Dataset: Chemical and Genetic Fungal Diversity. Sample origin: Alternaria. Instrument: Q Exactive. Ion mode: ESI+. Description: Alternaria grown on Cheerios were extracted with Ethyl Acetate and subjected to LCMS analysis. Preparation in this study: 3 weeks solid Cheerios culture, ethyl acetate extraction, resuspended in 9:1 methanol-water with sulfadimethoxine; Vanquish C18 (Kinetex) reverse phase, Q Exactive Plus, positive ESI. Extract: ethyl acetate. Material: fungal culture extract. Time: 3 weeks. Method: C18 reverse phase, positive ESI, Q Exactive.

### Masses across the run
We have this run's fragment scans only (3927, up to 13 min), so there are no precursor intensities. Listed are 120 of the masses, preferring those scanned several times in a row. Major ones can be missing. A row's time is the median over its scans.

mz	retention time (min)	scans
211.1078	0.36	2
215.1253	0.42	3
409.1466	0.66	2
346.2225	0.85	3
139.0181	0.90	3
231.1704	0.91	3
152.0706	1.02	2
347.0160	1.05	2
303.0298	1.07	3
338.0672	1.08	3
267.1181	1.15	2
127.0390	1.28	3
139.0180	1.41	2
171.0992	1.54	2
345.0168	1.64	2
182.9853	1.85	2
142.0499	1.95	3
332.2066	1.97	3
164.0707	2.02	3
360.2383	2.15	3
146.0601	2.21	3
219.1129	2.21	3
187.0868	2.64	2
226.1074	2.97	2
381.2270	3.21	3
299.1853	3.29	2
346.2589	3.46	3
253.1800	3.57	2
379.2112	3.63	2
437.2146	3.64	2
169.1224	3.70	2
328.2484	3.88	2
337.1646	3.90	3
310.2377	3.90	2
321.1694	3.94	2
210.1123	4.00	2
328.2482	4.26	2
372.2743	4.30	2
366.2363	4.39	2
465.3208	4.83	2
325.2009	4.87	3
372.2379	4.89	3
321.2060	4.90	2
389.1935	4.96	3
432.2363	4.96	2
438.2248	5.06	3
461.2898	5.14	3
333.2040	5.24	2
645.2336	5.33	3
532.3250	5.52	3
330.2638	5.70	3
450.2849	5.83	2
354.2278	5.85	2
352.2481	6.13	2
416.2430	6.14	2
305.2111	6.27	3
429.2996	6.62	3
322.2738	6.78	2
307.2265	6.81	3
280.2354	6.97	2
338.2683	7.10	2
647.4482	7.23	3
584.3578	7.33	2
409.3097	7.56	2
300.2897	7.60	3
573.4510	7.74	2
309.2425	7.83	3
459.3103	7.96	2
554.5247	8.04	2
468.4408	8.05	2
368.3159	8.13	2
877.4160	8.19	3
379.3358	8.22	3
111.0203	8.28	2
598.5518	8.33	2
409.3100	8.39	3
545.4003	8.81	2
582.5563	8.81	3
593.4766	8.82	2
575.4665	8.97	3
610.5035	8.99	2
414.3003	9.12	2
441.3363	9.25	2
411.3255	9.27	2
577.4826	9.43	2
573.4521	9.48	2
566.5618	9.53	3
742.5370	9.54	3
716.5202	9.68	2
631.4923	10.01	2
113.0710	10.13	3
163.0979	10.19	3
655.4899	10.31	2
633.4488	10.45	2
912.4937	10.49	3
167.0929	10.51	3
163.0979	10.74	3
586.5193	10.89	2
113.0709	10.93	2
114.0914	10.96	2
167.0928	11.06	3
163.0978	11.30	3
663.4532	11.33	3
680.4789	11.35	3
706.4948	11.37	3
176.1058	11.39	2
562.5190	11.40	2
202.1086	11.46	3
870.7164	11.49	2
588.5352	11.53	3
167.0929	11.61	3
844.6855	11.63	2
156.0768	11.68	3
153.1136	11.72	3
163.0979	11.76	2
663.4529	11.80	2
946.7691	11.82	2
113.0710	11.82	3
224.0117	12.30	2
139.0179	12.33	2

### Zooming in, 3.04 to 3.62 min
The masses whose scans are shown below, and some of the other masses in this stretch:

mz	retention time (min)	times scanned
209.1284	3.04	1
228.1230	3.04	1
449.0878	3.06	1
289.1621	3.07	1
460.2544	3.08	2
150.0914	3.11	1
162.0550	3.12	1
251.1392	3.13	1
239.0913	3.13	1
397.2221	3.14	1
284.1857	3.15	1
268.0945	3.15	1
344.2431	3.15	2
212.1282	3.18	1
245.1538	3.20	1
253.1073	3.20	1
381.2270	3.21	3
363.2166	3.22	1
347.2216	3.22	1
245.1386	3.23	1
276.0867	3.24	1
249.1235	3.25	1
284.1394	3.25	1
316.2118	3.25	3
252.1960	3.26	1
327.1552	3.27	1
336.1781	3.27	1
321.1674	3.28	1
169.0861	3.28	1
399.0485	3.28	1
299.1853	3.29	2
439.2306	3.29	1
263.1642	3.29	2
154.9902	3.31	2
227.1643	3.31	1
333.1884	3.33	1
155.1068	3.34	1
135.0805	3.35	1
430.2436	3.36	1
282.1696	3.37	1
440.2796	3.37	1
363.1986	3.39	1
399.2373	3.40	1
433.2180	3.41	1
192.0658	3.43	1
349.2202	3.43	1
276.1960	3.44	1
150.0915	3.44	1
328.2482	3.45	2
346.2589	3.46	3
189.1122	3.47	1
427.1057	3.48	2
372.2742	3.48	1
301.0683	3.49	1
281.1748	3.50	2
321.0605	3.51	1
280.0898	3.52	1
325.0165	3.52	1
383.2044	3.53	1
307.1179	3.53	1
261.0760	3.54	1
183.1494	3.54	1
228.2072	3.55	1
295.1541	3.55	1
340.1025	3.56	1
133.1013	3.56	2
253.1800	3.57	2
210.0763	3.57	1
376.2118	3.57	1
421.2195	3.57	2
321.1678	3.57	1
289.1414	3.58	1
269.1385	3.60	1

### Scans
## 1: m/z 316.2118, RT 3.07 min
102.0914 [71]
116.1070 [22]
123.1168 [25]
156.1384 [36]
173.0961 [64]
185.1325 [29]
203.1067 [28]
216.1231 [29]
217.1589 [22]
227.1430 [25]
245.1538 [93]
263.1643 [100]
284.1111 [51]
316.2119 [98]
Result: Assigned product ions: 263.1643 C16H23O3+, 245.1538 C16H21O2+, 173.0961 C12H13O+, 156.1384 C9H18NO+. Composition C16H30NO5+; not identified further.

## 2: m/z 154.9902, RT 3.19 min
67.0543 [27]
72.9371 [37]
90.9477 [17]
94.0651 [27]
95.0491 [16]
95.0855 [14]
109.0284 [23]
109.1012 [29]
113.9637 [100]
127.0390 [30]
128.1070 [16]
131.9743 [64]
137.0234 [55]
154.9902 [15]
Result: Likely iron adduct ion: FeC4H7N2O+.

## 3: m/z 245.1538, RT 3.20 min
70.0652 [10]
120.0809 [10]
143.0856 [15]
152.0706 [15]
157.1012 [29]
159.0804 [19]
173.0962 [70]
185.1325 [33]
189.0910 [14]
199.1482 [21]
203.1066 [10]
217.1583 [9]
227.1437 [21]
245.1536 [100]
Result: Fragments: 227.1437 C16H19O+, 199.1482 C15H19+, 185.1325 C14H17+, 173.0962 C12H13O+, 159.0804 C11H11O+, 157.1012 C12H13+. Formula only (level 4): ion C16H21O2+; adduct uncertain.

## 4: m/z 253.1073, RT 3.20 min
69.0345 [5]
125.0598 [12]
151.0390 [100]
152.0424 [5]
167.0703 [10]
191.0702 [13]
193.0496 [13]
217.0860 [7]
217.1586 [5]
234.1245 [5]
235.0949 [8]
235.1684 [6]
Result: Assigned ions: 217.0860 C13H13O3+, 193.0496 C10H9O4+, 191.0702 C11H11O3+, 167.0703 C9H11O3+, 151.0390 C8H7O3+, 125.0598 C7H9O2+. C13H17O5+; most likely C13H16O5 as [M+H]+. No structure assigned. Class: Organooxygen compounds.

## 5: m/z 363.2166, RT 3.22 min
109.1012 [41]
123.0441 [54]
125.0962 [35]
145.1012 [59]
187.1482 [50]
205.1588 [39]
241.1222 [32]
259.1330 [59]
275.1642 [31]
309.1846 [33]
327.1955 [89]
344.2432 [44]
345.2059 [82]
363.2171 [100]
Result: Assigned ions: 345.2059 C21H29O4+, 327.1955 C21H27O3+, 259.1330 C16H19O3+, 145.1012 C11H13+. Composition C21H31O5+; not identified further.

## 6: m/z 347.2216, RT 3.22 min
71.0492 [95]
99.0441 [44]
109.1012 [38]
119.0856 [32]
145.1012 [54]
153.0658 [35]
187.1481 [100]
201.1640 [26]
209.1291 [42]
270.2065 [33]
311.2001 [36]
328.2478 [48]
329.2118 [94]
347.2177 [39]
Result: Level 4: C21H30O4 | [M+H]+.

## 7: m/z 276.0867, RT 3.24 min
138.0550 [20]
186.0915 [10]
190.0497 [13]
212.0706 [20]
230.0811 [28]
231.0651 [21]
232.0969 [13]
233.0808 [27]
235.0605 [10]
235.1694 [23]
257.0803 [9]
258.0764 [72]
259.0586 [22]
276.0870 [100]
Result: Peaks explained: 258.0764 C14H12NO4+, 233.0808 C13H13O4+, 231.0651 C13H11O4+, 230.0811 C13H12NO3+. C14H14NO5+; most likely C14H13NO5 as [M+H]+. No structure assigned.

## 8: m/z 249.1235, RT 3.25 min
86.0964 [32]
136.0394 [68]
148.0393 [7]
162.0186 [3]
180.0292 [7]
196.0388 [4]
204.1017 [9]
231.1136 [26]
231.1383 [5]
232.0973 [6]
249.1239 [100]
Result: C13H17N2O3+; most likely C13H16N2O3 as [M+H]+. No structure assigned.
Possible structures for C13H16N2O3 [M+H]+ (probability):
CCC(C)C1NC(=O)c2cccc(O)c2NC1=O (in silico): 0.07
CC(C)CC1NC(=O)c2cccc(O)c2NC1=O (in silico): 0.05
other: 0.88

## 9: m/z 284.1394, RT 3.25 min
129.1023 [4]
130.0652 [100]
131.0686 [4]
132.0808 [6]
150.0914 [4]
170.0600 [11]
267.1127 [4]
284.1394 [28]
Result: C16H17N3O2, [M+H]+: cyclo(L-Trp-L-Pro) or an isomer (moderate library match). O=C1NC(Cc2c[nH]c3ccccc23)C(=O)N2CCCC12. Belongs to Organic acids and derivatives / Carboxylic acids and derivatives.

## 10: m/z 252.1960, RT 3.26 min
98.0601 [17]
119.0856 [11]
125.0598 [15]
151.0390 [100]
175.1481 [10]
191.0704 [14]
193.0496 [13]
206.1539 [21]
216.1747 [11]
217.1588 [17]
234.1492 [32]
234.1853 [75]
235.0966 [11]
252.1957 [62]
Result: Composition C15H26NO2+; not identified further.

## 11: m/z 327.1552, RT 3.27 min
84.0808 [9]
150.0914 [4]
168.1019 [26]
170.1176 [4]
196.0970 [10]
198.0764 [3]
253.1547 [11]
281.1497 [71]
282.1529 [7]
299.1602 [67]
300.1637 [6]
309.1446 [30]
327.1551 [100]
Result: Assigned product ions: 309.1446 C15H21N2O5+, 299.1602 C14H23N2O5+, 281.1497 C14H21N2O4+. Composition C15H23N2O6+; not identified further.

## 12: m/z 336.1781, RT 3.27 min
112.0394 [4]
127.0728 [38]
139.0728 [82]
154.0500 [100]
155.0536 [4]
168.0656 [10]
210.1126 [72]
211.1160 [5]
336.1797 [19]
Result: Composition C16H27NNaO5+; not identified further. This ion alone may not settle the call.

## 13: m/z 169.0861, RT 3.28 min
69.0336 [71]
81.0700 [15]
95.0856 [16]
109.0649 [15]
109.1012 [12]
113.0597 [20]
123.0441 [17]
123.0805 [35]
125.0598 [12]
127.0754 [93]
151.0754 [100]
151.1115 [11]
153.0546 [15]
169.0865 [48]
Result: Assigned ions: 151.0754 C9H11O2+, 127.0754 C7H11O2+, 69.0336 C4H5O+. C9H13O3+; most likely C9H12O3 as [M+H]+. No structure assigned.

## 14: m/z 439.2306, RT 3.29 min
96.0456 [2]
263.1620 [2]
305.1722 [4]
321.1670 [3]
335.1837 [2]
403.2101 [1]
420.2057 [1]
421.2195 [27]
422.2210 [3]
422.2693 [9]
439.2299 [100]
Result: Composition C21H36NaO8+; not identified further.

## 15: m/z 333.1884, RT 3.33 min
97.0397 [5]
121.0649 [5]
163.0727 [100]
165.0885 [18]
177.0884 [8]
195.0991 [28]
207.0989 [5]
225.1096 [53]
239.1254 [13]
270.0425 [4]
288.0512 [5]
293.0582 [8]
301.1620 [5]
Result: C12H25N6O5+; most likely C12H24N6O5 as [M+H]+. No structure assigned.
Possible structures for C12H24N6O5 [M+H]+ (probability):
COCN(COC)c1nc(NCO)nc(N(COC)COC)n1: 0.47
COCNc1nc(N(CO)COC)nc(N(COC)COC)n1: 0.30
other: 0.23

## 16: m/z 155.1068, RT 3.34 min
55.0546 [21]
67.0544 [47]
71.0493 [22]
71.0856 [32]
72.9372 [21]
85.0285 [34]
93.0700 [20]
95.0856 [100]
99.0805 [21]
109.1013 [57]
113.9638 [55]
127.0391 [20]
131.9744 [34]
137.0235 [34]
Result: Composition C9H15O2+; not identified further.
Possible structures (probability):
5-pentyl-3H-furan-2-one, CCCCCC1=CCC(=O)O1 as [M+H]+: 0.10
4-oxononanoic acid, CCCCCC(=O)CCC(=O)O as [M+H-H2O]+: 0.06
other: 0.84

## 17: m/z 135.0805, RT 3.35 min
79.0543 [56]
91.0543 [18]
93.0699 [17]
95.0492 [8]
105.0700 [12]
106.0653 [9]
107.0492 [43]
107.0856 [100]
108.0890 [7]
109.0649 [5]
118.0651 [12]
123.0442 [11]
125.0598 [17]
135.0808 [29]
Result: Peaks explained: 107.0856 C8H11+, 107.0492 C7H7O+, 91.0543 C7H7+, 79.0543 C6H7+. Composition C9H11O+; not identified further.

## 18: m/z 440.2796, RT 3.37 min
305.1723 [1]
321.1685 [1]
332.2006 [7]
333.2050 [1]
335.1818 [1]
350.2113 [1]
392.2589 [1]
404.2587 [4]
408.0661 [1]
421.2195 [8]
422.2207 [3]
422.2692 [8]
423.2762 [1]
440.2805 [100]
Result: Tentative composition C27H38NO4+.

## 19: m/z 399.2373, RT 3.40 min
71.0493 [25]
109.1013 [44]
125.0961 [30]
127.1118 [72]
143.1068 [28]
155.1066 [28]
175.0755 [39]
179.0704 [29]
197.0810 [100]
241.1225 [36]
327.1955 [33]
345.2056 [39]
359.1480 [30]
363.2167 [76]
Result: Assigned ions: 363.2167 C21H31O5+, 197.0810 C10H13O4+, 127.1118 C8H15O+. C21H35O7+; most likely C21H34O7 as [M+H]+. No structure assigned.

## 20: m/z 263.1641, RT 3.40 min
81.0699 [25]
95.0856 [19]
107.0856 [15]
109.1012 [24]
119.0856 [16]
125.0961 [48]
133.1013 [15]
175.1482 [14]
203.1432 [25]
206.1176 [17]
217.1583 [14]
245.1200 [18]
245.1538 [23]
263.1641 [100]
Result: Composition C16H23O3+; not identified further.

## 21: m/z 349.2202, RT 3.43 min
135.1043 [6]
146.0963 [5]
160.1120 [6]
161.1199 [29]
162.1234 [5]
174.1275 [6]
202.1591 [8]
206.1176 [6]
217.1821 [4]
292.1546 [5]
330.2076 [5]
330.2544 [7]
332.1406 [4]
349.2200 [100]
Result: By mass alone: 146.0963 C10H12N+.

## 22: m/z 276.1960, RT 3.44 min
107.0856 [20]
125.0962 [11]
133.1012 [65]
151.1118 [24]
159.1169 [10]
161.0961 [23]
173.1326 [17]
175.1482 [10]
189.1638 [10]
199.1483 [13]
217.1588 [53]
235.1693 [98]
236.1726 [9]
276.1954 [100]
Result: Assigned ions: 235.1693 C15H23O2+, 217.1588 C15H21O+, 173.1326 C13H17+, 161.0961 C11H13O+, 151.1118 C10H15O+, 107.0856 C8H11+. Composition C17H26NO2+; not identified further.

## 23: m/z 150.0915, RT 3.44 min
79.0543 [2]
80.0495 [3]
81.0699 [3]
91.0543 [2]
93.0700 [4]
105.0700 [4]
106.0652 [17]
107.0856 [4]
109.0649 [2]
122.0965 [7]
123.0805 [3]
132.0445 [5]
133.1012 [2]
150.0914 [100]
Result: Composition C9H12NO+; not identified further.

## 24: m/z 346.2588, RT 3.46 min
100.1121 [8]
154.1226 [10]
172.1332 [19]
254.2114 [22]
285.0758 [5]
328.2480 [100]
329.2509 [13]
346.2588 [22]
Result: C18H36NO5+; most likely C18H35NO5 as [M+H]+. No structure assigned.

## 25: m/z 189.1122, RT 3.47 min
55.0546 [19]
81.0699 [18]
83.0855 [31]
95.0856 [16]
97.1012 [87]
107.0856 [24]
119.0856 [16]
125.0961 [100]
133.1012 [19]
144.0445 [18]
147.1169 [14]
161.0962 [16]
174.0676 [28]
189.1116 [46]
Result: Fragments: 125.0961 C8H13O+, 107.0856 C8H11+, 97.1012 C7H13+, 83.0855 C6H11+, 81.0699 C6H9+, 55.0546 C4H7+. C9H17O4+; most likely C9H16O4 as [M+H]+. No structure assigned. Class: Fatty Acyls.
Possible structures for C9H16O4 [M+H]+ (probability):
Azelaic acid, O=C(O)CCCCCCCC(=O)O: 0.24
3-ethylheptanedioic acid, CCC(CCCC(=O)O)CC(=O)O: 0.03
3,4-dimethylheptanedioic acid, CC(CCC(=O)O)C(C)CC(=O)O: 0.03
other: 0.70

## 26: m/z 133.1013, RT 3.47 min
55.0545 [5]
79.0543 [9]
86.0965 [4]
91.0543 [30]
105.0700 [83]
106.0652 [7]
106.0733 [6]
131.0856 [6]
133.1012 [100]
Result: Assigned ions: 105.0700 C8H9+, 91.0543 C7H7+, 79.0543 C6H7+, 55.0545 C4H7+. Composition C10H13+; not identified further.

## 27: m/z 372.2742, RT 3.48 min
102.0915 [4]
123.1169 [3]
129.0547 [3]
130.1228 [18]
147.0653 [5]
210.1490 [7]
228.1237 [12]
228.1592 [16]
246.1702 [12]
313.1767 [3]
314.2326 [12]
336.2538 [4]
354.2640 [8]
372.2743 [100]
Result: C20H38NO5+; most likely C20H37NO5 as [M+H]+. No structure assigned.

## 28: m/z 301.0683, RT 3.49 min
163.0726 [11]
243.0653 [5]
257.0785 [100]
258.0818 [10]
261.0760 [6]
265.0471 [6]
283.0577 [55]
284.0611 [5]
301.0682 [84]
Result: Fragment formulas: 283.0577 C14H12NaO5+, 261.0760 C14H13O5+, 257.0785 C13H14NaO4+, 243.0653 C14H11O4+. C14H14NaO6+; most likely C14H14O6 as [M+Na]+. No structure assigned.
Possible structures for C14H14O6 [M+Na]+ (probability):
Alternarienonic acid, COc1cc(O)c(C(=O)O)c(C2=C(C)CC(O)C2=O)c1: 0.12
COc1cc(O)c2c(c1)C(C(=O)O)=C(C)CC(O)C2=O: 0.03
other: 0.85

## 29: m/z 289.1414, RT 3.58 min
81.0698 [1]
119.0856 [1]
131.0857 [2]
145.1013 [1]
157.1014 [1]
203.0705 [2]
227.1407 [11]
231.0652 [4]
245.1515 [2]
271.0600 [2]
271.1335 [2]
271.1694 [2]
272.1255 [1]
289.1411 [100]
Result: Tentative composition C15H22NaO4+.

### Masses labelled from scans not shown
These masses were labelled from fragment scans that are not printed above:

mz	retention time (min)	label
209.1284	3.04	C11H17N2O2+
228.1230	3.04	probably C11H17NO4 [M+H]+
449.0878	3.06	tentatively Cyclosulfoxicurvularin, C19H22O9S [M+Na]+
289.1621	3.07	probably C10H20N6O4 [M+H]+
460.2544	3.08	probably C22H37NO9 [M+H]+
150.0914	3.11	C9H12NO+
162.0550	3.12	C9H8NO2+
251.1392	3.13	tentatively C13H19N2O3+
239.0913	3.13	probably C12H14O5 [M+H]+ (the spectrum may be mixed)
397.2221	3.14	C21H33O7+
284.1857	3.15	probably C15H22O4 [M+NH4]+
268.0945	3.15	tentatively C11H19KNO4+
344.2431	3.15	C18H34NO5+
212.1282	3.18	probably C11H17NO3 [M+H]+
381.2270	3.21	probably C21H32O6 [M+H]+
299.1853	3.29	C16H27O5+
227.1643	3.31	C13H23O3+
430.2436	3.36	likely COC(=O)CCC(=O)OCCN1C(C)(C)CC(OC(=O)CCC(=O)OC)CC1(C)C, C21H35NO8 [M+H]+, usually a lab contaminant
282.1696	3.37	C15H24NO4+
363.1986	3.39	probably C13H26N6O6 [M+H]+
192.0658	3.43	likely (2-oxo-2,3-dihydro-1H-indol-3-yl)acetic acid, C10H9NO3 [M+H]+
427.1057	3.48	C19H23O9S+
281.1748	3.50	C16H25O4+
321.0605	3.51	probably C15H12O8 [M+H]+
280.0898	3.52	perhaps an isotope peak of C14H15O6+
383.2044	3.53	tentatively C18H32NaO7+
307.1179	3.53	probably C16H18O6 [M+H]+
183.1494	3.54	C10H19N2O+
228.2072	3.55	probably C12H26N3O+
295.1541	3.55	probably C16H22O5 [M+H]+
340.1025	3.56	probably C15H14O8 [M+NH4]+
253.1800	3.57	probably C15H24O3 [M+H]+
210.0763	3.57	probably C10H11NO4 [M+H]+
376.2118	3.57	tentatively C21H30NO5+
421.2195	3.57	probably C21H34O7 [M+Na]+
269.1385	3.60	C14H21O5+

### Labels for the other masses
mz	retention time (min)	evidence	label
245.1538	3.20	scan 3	C16H21O2+
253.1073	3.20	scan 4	probably C13H16O5 [M+H]+
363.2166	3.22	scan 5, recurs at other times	C21H31O5+ (perhaps background, or a peak's tail)
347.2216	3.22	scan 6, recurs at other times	probably C21H30O4 [M+H]+ (perhaps background, or a peak's tail)
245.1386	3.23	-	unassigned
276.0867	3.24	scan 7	probably C14H13NO5 [M+H]+
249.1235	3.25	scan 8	probably C13H16N2O3 [M+H]+
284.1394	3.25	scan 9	tentatively cyclo(L-Trp-L-Pro) or an isomer, C16H17N3O2 [M+H]+
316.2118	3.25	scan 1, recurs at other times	C16H30NO5+ (perhaps background, or a peak's tail)
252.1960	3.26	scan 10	probably C15H26NO2+
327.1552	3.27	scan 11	C15H23N2O6+
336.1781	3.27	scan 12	probably C16H27NNaO5+
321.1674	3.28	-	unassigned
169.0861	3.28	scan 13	probably C9H12O3 [M+H]+
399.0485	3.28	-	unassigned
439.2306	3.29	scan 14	C21H36NaO8+
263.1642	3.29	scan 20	C16H23O3+
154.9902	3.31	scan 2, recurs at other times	probably an iron adduct ion (perhaps background, or a peak's tail)
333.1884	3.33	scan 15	probably C12H24N6O5 [M+H]+
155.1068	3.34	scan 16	C9H15O2+
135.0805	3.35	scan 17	C9H11O+
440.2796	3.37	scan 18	tentatively C27H38NO4+
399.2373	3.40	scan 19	probably C21H34O7 [M+H]+
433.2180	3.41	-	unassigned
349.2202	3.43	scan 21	unassigned
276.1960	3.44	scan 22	C17H26NO2+
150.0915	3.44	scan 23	C9H12NO+
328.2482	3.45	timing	probably [M+H-H2O]+ of the molecule that gives 346.2589 (C18H35NO5)
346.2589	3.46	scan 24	probably C18H35NO5 [M+H]+
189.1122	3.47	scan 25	probably C9H16O4 [M+H]+
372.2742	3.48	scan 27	probably C20H37NO5 [M+H]+
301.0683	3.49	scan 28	probably C14H14O6 [M+Na]+
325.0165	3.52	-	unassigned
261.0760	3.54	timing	probably [M+H-H2O]+ of the molecule that gives 301.0683 (C14H14O6)
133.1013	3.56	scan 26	C10H13+
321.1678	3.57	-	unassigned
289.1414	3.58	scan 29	tentatively C15H22NaO4+

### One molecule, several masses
- At 3.46 min, 2 masses probably come from one molecule, C18H35NO5: 346.2589 [M+H]+ and 328.2482 [M+H-H2O]+.
- At 3.49 min, 2 masses probably come from one molecule, C14H14O6: 301.0683 [M+Na]+ and 261.0760 [M+H-H2O]+.